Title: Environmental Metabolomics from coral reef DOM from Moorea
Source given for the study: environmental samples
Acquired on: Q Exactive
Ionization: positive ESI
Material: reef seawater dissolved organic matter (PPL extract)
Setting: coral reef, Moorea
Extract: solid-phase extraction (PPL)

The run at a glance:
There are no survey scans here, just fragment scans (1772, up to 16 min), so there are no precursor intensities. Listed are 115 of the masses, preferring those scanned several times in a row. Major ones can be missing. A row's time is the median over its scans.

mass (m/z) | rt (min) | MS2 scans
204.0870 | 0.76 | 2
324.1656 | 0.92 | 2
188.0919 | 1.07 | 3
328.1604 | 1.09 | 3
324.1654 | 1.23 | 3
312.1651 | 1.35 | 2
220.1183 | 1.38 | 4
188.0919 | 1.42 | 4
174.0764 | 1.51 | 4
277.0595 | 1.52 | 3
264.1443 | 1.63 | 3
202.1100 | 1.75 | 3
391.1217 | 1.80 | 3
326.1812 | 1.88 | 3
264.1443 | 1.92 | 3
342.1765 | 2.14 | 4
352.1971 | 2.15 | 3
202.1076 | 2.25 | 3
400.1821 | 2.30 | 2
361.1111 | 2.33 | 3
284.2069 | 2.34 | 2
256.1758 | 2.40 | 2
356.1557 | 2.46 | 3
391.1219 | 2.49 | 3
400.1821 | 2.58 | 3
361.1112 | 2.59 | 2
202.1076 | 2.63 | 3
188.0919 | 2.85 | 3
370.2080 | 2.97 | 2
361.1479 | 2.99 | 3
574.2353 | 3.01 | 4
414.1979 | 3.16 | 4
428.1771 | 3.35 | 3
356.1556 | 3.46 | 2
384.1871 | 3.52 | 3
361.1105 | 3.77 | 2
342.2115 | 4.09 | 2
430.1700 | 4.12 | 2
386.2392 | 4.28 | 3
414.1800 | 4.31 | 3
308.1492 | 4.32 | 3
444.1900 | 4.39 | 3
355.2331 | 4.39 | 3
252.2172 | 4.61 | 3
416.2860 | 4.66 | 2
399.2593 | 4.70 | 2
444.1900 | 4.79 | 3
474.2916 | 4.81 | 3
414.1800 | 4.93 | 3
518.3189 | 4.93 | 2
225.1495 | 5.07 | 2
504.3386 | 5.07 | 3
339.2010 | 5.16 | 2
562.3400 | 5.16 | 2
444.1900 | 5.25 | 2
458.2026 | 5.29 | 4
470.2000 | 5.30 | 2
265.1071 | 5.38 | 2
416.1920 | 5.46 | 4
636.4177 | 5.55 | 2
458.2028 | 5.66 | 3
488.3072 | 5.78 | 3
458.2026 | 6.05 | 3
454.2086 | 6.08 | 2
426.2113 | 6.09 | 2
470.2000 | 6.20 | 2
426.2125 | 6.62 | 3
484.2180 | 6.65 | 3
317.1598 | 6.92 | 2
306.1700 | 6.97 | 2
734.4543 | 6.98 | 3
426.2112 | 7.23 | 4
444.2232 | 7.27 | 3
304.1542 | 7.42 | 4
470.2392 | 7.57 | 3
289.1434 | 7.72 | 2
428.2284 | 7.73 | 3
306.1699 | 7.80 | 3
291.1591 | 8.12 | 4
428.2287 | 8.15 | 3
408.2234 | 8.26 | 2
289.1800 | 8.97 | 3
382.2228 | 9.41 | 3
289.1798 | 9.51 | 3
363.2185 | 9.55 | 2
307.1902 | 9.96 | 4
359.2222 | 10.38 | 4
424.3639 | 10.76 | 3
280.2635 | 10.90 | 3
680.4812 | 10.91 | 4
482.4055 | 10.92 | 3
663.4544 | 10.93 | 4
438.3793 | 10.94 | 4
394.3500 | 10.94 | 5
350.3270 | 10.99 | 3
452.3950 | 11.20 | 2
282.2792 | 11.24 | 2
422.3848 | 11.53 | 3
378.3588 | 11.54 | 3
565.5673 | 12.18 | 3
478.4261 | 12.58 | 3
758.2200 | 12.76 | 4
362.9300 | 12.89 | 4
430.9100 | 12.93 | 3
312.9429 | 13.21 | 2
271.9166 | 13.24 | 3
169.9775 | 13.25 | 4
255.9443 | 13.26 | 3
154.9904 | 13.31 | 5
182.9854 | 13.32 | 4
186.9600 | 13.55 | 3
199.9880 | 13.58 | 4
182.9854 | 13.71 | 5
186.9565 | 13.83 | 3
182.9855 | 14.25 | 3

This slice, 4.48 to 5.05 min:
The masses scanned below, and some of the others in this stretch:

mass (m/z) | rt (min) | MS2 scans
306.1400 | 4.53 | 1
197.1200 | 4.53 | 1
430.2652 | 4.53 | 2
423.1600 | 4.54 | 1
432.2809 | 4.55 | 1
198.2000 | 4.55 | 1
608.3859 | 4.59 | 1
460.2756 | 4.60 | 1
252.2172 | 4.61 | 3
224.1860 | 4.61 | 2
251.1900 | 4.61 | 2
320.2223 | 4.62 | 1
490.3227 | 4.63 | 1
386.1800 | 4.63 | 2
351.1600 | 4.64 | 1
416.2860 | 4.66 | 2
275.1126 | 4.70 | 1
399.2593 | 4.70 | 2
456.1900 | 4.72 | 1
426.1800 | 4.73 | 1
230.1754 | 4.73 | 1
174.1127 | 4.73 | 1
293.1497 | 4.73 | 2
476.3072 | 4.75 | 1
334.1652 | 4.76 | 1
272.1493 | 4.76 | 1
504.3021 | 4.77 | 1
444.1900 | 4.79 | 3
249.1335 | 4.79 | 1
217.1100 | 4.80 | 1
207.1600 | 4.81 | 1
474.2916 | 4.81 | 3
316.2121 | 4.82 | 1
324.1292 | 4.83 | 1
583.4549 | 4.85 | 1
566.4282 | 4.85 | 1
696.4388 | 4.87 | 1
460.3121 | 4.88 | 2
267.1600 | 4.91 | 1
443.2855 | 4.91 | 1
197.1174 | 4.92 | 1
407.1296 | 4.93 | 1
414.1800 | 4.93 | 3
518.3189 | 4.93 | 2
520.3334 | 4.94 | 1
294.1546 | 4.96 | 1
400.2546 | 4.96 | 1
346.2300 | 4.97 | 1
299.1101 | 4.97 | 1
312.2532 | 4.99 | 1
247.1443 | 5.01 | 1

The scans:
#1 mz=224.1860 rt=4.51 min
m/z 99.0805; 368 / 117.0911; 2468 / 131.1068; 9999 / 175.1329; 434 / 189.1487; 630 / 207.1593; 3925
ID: Ion C10H26NO4+, likely [M+NH4]+ of C10H22O4; structure open. Class: Organooxygen compounds.
Candidates for C10H22O4 [M+NH4]+, with the chance of each:
- COCC(C)OCC(C)OCC(C)O 0.08
- 3-[3-(3-methoxypropoxy)propoxy]propan-1-ol, COCCCOCCCOCCCO 0.07
- 1-[1-(2-methoxypropoxy)propan-2-yloxy]propan-2-ol, COC(C)COCC(C)OCC(C)O 0.07
- 1-[2-(2-methoxypropoxy)propoxy]propan-2-ol, COC(C)COC(C)COCC(C)O 0.03
- none of these 0.75
Peak assignments:
- 207.1593 = C10H23O4+
- 189.1487 = C10H21O3+
- 175.1329 = C9H19O3+
- 131.1068 = C7H15O2+
- 117.0911 = C6H13O2+

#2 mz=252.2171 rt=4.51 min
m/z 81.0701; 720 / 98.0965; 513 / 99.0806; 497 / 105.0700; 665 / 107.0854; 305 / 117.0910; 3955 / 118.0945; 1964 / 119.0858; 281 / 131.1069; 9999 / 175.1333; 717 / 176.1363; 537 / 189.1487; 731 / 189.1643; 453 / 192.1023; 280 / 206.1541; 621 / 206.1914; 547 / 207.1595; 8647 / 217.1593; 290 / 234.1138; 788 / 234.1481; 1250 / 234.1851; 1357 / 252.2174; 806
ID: Ion C12H30NO4+, likely [M+NH4]+ of C12H26O4; structure open. Class: Organooxygen compounds.
Peak assignments:
- 252.2174 = precursor
- 207.1595 = C10H23O4+
- 189.1487 = C10H21O3+
- 175.1333 = C9H19O3+
- 131.1069 = C7H15O2+
- 117.0910 = C6H13O2+
- 105.0700 = C8H9+
- 99.0806 = C6H11O+
- 81.0701 = C6H9+

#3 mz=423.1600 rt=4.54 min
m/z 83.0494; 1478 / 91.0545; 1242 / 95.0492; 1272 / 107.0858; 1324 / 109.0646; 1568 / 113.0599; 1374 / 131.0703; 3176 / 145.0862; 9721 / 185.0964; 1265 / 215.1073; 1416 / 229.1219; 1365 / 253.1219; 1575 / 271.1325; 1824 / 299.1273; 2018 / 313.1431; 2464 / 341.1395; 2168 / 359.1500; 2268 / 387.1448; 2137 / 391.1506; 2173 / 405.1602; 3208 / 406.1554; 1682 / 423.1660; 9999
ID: Small ions: 145.0862 C7H13O3+, 131.0703 C6H11O3+, 113.0599 C6H9O2+, 109.0646 C7H9O+, 107.0858 C8H11+, 95.0492 C6H7O+, 91.0545 C7H7+, 83.0494 C5H7O+. No formula scored well. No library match.

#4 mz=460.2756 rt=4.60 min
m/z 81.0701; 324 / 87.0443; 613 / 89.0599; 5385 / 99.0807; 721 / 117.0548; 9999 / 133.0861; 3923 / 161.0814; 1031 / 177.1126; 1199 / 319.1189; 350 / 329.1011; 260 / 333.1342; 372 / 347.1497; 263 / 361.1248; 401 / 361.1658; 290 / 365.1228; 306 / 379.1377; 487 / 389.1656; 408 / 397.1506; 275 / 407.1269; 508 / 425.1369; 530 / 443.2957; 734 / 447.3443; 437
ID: Ion C19H42NO11+, likely [M+NH4]+ of C19H38O11; structure open. Class: Carboxylic acids and derivatives.
Candidates for C19H38O11 [M+NH4]+, with the chance of each:
- COC(=O)COCCOCCOCCOCCOCCOCCOCCOCCO 0.23
- O=C(O)CCOCCOCCOCCOCCOCCOCCOCCOCCO 0.07
- none of these 0.70
Peak assignments:
- 177.1126 = C8H17O4+
- 161.0814 = C7H13O4+
- 133.0861 = C6H13O3+
- 117.0548 = C5H9O3+
- 99.0807 = C6H11O+
- 89.0599 = C4H9O2+
- 87.0443 = C4H7O2+

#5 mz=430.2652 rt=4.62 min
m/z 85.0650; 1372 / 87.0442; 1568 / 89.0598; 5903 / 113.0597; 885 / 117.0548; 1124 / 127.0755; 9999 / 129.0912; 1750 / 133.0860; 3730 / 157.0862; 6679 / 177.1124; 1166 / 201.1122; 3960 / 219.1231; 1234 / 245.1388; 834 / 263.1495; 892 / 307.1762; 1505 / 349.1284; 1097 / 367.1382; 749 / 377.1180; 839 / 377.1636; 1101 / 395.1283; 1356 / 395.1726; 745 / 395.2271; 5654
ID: Ion C18H40NO10+, likely [M+NH4]+ of C18H36O10; structure open.
Peak assignments:
- 395.2271 = C18H35O9+
- 219.1231 = C10H19O5+
- 201.1122 = C10H17O4+
- 177.1124 = C8H17O4+
- 157.0862 = C8H13O3+
- 133.0860 = C6H13O3+
- 129.0912 = C7H13O2+
- 127.0755 = C7H11O2+
- 117.0548 = C5H9O3+
- 113.0597 = C6H9O2+
- 89.0598 = C4H9O2+
- 87.0442 = C4H7O2+
- 85.0650 = C5H9O+

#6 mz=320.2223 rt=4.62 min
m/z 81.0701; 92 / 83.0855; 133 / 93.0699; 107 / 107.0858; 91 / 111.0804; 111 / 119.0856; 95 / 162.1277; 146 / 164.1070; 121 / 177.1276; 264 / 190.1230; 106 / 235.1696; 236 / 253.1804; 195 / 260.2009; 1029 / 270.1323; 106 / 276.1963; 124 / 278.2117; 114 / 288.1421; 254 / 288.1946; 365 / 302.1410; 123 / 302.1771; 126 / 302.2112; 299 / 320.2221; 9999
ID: Tentative composition C19H30NO3+.
Peak assignments:
- 320.2221 = precursor
- 302.2112 = C19H28NO2+
- 278.2117 = C17H28NO2+
- 276.1963 = C17H26NO2+
- 260.2009 = C17H26NO+
- 253.1804 = C15H25O3+
- 235.1696 = C15H23O2+
- 190.1230 = C12H16NO+
- 177.1276 = C12H17O+
- 164.1070 = C10H14NO+
- 162.1277 = C11H16N+
- 119.0856 = C9H11+
- 111.0804 = C7H11O+
- 107.0858 = C8H11+
- 93.0699 = C7H9+
- 83.0855 = C6H11+
- 81.0701 = C6H9+

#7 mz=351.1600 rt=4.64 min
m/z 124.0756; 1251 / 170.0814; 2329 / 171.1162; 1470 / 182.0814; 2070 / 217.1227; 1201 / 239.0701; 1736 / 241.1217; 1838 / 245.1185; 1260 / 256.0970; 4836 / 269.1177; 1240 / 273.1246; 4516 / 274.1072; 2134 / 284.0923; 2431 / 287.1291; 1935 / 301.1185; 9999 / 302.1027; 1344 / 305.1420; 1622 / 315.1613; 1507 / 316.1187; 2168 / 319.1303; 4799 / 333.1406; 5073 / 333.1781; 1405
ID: Small ions: 170.0814 C8H12NO3+, 124.0756 C7H10NO+. No formula scored well. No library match.

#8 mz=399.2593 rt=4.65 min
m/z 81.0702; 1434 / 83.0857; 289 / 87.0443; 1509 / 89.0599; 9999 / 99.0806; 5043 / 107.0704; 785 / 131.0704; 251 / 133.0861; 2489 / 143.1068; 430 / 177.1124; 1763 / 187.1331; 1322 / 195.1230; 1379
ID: The ion is C18H39O9+.
Peak assignments:
- 195.1230 = C8H19O5+
- 187.1331 = C10H19O3+
- 177.1124 = C8H17O4+
- 143.1068 = C8H15O2+
- 133.0861 = C6H13O3+
- 107.0704 = C4H11O3+
- 99.0806 = C6H11O+
- 89.0599 = C4H9O2+
- 87.0443 = C4H7O2+
- 81.0702 = C6H9+

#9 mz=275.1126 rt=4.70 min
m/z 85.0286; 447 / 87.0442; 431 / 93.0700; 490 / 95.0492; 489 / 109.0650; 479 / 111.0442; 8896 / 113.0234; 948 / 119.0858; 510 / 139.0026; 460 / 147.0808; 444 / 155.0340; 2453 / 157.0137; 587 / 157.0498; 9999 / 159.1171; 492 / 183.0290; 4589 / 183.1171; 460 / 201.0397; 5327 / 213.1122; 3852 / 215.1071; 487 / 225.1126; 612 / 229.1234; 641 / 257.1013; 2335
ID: The ion is C12H19O7+.
Peak assignments:
- 257.1013 = C12H17O6+
- 213.1122 = C11H17O4+
- 201.0397 = C8H9O6+
- 157.0498 = C7H9O4+
- 157.0137 = C6H5O5+
- 155.0340 = C7H7O4+
- 147.0808 = C10H11O+
- 119.0858 = C9H11+
- 113.0234 = C5H5O3+
- 111.0442 = C6H7O2+
- 109.0650 = C7H9O+
- 95.0492 = C6H7O+
- 93.0700 = C7H9+
- 87.0442 = C4H7O2+
- 85.0286 = C4H5O2+

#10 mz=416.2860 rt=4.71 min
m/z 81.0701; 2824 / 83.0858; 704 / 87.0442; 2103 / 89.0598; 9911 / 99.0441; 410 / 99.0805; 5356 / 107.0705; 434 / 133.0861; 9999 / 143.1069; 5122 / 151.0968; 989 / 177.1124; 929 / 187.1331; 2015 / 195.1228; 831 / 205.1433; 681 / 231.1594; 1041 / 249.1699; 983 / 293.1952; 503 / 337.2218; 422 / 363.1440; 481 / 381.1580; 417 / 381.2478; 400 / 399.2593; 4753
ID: Ion C18H42NO9+, likely [M+NH4]+ of C18H38O9; structure open. Class: Organooxygen compounds.
Peak assignments:
- 399.2593 = C18H39O9+
- 381.2478 = C18H37O8+
- 337.2218 = C16H33O7+
- 205.1433 = C10H21O4+
- 195.1228 = C8H19O5+
- 187.1331 = C10H19O3+
- 177.1124 = C8H17O4+
- 151.0968 = C6H15O4+
- 143.1069 = C8H15O2+
- 133.0861 = C6H13O3+
- 107.0705 = C4H11O3+
- 99.0805 = C6H11O+
- 99.0441 = C5H7O2+
- 89.0598 = C4H9O2+
- 87.0442 = C4H7O2+
- 83.0858 = C6H11+
- 81.0701 = C6H9+

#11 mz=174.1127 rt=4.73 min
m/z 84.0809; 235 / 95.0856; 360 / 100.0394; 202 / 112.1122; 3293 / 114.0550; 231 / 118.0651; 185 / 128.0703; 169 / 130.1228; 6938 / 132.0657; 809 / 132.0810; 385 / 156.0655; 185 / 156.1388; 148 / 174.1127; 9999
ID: The ion is C8H16NO3+. May be an in-source fragment.
Peak assignments:
- 174.1127 = precursor
- 132.0657 = C5H10NO3+
- 130.1228 = C7H16NO+
- 112.1122 = C7H14N+
- 95.0856 = C7H11+

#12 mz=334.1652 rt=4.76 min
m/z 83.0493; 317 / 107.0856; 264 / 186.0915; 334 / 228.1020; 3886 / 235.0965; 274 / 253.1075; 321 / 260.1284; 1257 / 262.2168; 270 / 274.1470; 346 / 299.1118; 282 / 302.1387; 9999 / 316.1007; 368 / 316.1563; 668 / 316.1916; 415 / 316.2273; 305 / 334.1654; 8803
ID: Ion C18H24NO5+, likely [M+H]+ of C18H23NO5; structure open.
Peak assignments:
- 334.1654 = precursor
- 302.1387 = C17H20NO4+
- 260.1284 = C15H18NO3+
- 228.1020 = C14H14NO2+

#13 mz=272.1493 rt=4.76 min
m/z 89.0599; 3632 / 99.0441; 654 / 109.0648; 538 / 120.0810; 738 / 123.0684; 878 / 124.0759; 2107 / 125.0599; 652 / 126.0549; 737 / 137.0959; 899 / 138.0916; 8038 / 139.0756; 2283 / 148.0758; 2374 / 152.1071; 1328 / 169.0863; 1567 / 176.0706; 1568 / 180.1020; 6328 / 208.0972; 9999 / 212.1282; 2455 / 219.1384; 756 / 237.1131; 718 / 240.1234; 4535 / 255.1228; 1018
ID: The ion is C13H22NO5+.
Peak assignments:
- 255.1228 = C13H19O5+
- 240.1234 = C12H18NO4+
- 237.1131 = C13H17O4+
- 212.1282 = C11H18NO3+
- 208.0972 = C11H14NO3+
- 180.1020 = C10H14NO2+
- 176.0706 = C10H10NO2+
- 169.0863 = C9H13O3+
- 152.1071 = C9H14NO+
- 148.0758 = C9H10NO+
- 139.0756 = C8H11O2+
- 138.0916 = C8H12NO+
- 137.0959 = C9H13O+
- 126.0549 = C6H8NO2+
- 125.0599 = C7H9O2+
- 124.0759 = C7H10NO+
- 120.0810 = C8H10N+
- 109.0648 = C7H9O+
- 99.0441 = C5H7O2+
- 89.0599 = C4H9O2+

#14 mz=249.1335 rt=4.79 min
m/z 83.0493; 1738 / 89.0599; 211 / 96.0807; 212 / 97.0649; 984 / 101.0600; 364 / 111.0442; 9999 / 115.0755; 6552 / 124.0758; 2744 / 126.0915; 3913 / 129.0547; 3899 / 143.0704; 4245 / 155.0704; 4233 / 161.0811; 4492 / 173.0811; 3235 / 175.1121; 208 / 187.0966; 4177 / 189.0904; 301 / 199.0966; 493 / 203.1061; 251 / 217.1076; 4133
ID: Ion C11H21O6+, likely [M+H]+ of C11H20O6; structure open.
Candidates for C11H20O6 [M+H]+, with the chance of each:
- 6-O-[2-(2-hydroxyethoxy)ethyl] 1-O-methyl hexanedioate, COC(=O)CCCCC(=O)OCCOCCO (in silico) 0.13
- O=C(O)CCCCCC(=O)OCCOCCO (in silico) 0.04
- none of these 0.83
Peak assignments:
- 217.1076 = C10H17O5+
- 199.0966 = C10H15O4+
- 187.0966 = C9H15O4+
- 173.0811 = C8H13O4+
- 161.0811 = C7H13O4+
- 155.0704 = C8H11O3+
- 143.0704 = C7H11O3+
- 129.0547 = C6H9O3+
- 115.0755 = C6H11O2+
- 111.0442 = C6H7O2+
- 97.0649 = C6H9O+
- 83.0493 = C5H7O+

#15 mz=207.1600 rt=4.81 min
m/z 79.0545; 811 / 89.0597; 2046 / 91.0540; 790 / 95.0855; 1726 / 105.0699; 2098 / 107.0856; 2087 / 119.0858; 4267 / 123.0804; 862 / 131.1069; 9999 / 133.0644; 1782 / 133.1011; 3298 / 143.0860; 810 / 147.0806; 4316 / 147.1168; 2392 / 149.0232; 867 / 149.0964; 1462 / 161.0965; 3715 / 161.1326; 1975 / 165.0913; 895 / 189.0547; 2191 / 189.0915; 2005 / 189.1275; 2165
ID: Ion C10H23O4+, likely [M+H]+ of C10H22O4; structure open.

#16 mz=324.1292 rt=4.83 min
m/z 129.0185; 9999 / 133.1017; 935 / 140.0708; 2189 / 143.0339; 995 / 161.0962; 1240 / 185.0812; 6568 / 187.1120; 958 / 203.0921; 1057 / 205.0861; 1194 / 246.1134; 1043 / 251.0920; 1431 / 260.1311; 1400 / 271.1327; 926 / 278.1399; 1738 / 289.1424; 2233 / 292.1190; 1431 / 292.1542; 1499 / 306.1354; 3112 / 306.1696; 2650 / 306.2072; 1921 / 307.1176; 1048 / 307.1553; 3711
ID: The ion is C12H22NO9+. This scan alone may not settle the call.

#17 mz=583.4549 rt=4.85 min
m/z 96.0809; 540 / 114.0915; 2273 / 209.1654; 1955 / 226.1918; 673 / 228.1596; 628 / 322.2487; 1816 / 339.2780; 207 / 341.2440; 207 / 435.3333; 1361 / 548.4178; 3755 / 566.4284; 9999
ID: Ion C30H59N6O5+, likely [M+NH4]+ of C30H55N5O5; structure open.
Candidates for C30H55N5O5 [M+NH4]+, with the chance of each:
- O=C1CCCCCNC(=O)CCCCCNC(=O)CCCCCNC(=O)CCCCCNC(=O)CCCCCN1 0.49
- none of these 0.51
Peak assignments:
- 566.4284 = C30H56N5O5+
- 548.4178 = C30H54N5O4+
- 435.3333 = C24H43N4O3+
- 322.2487 = C18H32N3O2+
- 228.1596 = C12H22NO3+
- 226.1918 = C12H24N3O+
- 209.1654 = C12H21N2O+
- 114.0915 = C6H12NO+
- 96.0809 = C6H10N+

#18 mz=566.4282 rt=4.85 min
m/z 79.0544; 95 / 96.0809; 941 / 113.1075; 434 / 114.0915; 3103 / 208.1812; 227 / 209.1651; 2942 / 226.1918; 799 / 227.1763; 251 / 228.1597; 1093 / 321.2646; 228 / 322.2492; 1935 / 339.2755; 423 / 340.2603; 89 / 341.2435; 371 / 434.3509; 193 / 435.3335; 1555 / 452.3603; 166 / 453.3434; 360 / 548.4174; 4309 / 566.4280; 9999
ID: Appears at about the same time as scan 17, and together they fit one molecule, C30H55N5O5, as [M+NH4]+ there and [M+H]+ here. Tentatively O=C1CCCCCNC(=O)CCCCCNC(=O)CCCCCNC(=O)CCCCCNC(=O)CCCCCN1 (C30H55N5O5, [M+H]+).
Candidates for C30H55N5O5 [M+H]+, with the chance of each:
- O=C1CCCCCNC(=O)CCCCCNC(=O)CCCCCNC(=O)CCCCCNC(=O)CCCCCN1 0.58
- none of these 0.42
Peak assignments:
- 566.4280 = precursor
- 548.4174 = C30H54N5O4+
- 453.3434 = C24H45N4O4+
- 435.3335 = C24H43N4O3+
- 341.2435 = C18H33N2O4+
- 339.2755 = C18H35N4O2+
- 322.2492 = C18H32N3O2+
- 228.1597 = C12H22NO3+
- 227.1763 = C12H23N2O2+
- 226.1918 = C12H24N3O+
- 209.1651 = C12H21N2O+
- 208.1812 = C12H22N3+
- 114.0915 = C6H12NO+
- 113.1075 = C6H13N2+
- 96.0809 = C6H10N+

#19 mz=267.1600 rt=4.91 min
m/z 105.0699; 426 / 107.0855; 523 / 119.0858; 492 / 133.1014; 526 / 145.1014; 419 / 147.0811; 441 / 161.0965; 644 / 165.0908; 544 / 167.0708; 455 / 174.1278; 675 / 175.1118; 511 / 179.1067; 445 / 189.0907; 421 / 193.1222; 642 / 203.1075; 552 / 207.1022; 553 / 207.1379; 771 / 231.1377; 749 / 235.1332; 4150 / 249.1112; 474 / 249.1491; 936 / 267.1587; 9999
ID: The ion is C15H23O4+.
Peak assignments:
- 267.1587 = precursor
- 249.1491 = C15H21O3+
- 235.1332 = C14H19O3+
- 231.1377 = C15H19O2+
- 207.1379 = C13H19O2+
- 207.1022 = C12H15O3+
- 203.1075 = C13H15O2+
- 193.1222 = C12H17O2+
- 189.0907 = C12H13O2+
- 179.1067 = C11H15O2+
- 175.1118 = C12H15O+
- 167.0708 = C9H11O3+
- 165.0908 = C10H13O2+
- 161.0965 = C11H13O+
- 147.0811 = C10H11O+
- 145.1014 = C11H13+
- 133.1014 = C10H13+
- 119.0858 = C9H11+
- 107.0855 = C8H11+
- 105.0699 = C8H9+

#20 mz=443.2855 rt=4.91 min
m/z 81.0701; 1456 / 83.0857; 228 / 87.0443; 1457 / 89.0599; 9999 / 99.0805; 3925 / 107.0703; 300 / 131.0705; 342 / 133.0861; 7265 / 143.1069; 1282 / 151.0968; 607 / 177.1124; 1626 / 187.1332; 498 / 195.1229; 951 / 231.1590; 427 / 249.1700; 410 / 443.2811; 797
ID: Ion C20H43O10+, likely [M+H]+ of C20H42O10; structure open. Class: Organooxygen compounds.
Candidates for C20H42O10 [M+H]+, with the chance of each:
- CCC(CO)(COCCOCCOCCO)COCCOCCOCCOCCO (in silico) 0.08
- CCC(COCCOCCO)(COCCOCCO)COCCOCCOCCO 0.07
- CCC(O)COCCOCCOCCOCCOCCOCCOCCOCCO 0.04
- OCCOCCOCCOCCOCCCCC(O)COCCOCCOCCO (in silico) 0.03
- none of these 0.78
Peak assignments:
- 443.2811 = precursor
- 249.1700 = C12H25O5+
- 231.1590 = C12H23O4+
- 195.1229 = C8H19O5+
- 187.1332 = C10H19O3+
- 177.1124 = C8H17O4+
- 151.0968 = C6H15O4+
- 143.1069 = C8H15O2+
- 133.0861 = C6H13O3+
- 99.0805 = C6H11O+
- 89.0599 = C4H9O2+
- 87.0443 = C4H7O2+
- 81.0701 = C6H9+

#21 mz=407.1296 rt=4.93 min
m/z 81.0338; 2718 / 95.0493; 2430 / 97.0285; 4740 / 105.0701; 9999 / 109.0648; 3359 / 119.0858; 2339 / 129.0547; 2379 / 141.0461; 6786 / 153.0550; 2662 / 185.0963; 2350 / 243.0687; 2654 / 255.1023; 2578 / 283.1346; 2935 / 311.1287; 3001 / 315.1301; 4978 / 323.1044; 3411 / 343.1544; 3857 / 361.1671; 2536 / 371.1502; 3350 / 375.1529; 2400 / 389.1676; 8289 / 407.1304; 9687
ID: Small ions: 153.0550 C8H9O3+, 129.0547 C6H9O3+, 119.0858 C9H11+, 109.0648 C7H9O+, 105.0701 C8H9+, 97.0285 C5H5O2+, 95.0493 C6H7O+, 81.0338 C5H5O+. No formula scored well. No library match.

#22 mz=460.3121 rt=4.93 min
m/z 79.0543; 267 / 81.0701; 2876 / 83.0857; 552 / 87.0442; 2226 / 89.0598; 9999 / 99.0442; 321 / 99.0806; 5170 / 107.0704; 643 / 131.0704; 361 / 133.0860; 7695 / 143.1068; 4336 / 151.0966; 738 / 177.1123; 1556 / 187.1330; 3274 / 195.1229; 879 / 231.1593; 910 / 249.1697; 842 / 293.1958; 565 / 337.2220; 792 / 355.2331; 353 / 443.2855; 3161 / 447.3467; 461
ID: Comes out with scan 20, and together they fit one molecule, C20H42O10, as [M+H]+ there and [M+NH4]+ here. So this ion is probably C20H46NO10+.
Peak assignments:
- 443.2855 = C20H43O10+
- 249.1697 = C12H25O5+
- 231.1593 = C12H23O4+
- 195.1229 = C8H19O5+
- 187.1330 = C10H19O3+
- 177.1123 = C8H17O4+
- 151.0966 = C6H15O4+
- 143.1068 = C8H15O2+
- 133.0860 = C6H13O3+
- 107.0704 = C4H11O3+
- 99.0806 = C6H11O+
- 89.0598 = C4H9O2+
- 87.0442 = C4H7O2+
- 83.0857 = C6H11+
- 81.0701 = C6H9+

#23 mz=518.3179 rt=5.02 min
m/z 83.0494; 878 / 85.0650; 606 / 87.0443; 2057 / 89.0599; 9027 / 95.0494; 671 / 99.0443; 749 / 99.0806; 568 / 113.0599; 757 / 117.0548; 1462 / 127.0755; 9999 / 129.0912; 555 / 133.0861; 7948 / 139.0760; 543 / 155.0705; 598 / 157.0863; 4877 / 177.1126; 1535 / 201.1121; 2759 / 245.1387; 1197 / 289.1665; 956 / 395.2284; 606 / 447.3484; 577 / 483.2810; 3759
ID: Ion C22H48NO12+, likely [M+NH4]+ of C22H44O12; structure open.
Peak assignments:
- 483.2810 = C22H43O11+
- 245.1387 = C12H21O5+
- 201.1121 = C10H17O4+
- 177.1126 = C8H17O4+
- 157.0863 = C8H13O3+
- 155.0705 = C8H11O3+
- 139.0760 = C8H11O2+
- 133.0861 = C6H13O3+
- 129.0912 = C7H13O2+
- 127.0755 = C7H11O2+
- 117.0548 = C5H9O3+
- 113.0599 = C6H9O2+
- 99.0806 = C6H11O+
- 99.0443 = C5H7O2+
- 95.0494 = C6H7O+
- 89.0599 = C4H9O2+
- 87.0443 = C4H7O2+
- 85.0650 = C5H9O+
- 83.0494 = C5H7O+

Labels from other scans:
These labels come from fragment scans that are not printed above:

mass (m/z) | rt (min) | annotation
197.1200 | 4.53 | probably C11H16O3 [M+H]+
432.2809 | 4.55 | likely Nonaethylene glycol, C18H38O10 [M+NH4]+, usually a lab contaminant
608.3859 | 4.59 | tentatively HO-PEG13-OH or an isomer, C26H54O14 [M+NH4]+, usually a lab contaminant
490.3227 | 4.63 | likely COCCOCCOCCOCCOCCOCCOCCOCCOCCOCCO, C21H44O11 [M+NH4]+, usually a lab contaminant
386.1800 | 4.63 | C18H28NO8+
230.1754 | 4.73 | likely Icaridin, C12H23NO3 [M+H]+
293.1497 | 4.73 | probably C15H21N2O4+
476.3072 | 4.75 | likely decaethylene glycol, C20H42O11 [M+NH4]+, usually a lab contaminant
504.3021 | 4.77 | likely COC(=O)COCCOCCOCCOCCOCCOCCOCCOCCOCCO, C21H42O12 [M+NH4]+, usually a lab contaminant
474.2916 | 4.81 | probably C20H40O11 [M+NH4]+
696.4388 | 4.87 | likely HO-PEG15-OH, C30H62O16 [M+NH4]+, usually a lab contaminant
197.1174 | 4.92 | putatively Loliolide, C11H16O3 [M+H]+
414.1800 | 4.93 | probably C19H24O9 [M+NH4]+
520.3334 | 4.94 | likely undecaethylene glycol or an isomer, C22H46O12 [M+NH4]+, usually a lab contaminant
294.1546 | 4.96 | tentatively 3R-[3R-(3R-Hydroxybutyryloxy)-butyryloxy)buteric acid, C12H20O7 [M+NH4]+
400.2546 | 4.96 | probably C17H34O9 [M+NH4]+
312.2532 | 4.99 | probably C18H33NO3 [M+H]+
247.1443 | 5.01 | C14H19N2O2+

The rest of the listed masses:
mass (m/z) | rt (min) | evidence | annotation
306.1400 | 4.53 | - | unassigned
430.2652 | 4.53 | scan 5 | probably C18H36O10 [M+NH4]+
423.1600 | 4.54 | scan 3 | unassigned
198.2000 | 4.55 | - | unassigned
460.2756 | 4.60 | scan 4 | probably C19H38O11 [M+NH4]+, in a PEG-type series, so probably a contaminant
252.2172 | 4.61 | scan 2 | probably C12H26O4 [M+NH4]+
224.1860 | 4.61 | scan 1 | probably C10H22O4 [M+NH4]+
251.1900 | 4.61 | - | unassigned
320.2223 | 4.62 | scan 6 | tentatively C19H30NO3+
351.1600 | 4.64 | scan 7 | unassigned
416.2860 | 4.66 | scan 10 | probably C18H38O9 [M+NH4]+, in a PEG-type series, so probably a contaminant
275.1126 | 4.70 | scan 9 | C12H19O7+
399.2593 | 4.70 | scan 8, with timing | probably [M+H]+ of the molecule that gives 416.2860 (C18H38O9), in a PEG-type series, so probably a contaminant
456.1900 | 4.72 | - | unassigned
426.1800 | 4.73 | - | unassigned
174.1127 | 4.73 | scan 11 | C8H16NO3+
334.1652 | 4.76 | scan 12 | probably C18H23NO5 [M+H]+
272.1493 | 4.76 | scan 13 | C13H22NO5+
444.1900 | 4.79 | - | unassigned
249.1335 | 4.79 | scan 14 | probably C11H20O6 [M+H]+
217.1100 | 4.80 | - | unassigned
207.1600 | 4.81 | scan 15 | probably C10H22O4 [M+H]+
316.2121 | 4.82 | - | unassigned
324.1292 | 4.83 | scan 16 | probably C12H22NO9+
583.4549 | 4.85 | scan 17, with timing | probably [M+NH4]+ of the molecule that gives 566.4282 (C30H55N5O5), usually a lab contaminant
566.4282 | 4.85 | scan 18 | tentatively O=C1CCCCCNC(=O)CCCCCNC(=O)CCCCCNC(=O)CCCCCNC(=O)CCCCCN1, C30H55N5O5 [M+H]+, usually a lab contaminant
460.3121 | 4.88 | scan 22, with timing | probably [M+NH4]+ of the molecule that gives 443.2855 (C20H42O10), in a PEG-type series, so probably a contaminant
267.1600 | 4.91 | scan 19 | C15H23O4+
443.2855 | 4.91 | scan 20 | probably C20H42O10 [M+H]+, in a PEG-type series, so probably a contaminant
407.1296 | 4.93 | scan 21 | unassigned
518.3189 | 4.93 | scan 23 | probably C22H44O12 [M+NH4]+
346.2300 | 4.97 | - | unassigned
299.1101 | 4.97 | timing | probably [M+Na]+ of the molecule that gives 294.1546 (C12H20O7)

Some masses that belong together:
- At 4.66 min, 2 masses probably come from one molecule, C18H38O9, in a PEG-type series, so probably a contaminant: 416.2860 [M+NH4]+ and 399.2593 [M+H]+.
- At 4.85 min, 2 masses probably come from one molecule, tentatively O=C1CCCCCNC(=O)CCCCCNC(=O)CCCCCNC(=O)CCCCCNC(=O)CCCCCN1 (C30H55N5O5), usually a lab contaminant: 566.4282 [M+H]+ and 583.4549 [M+NH4]+.
- At 4.91 min, 2 masses probably come from one molecule, C20H42O10, in a PEG-type series, so probably a contaminant: 443.2855 [M+H]+ and 460.3121 [M+NH4]+.
- At 4.96 min, 2 masses probably come from one molecule, tentatively 3R-[3R-(3R-Hydroxybutyryloxy)-butyryloxy)buteric acid (C12H20O7): 294.1546 [M+NH4]+ and 299.1101 [M+Na]+.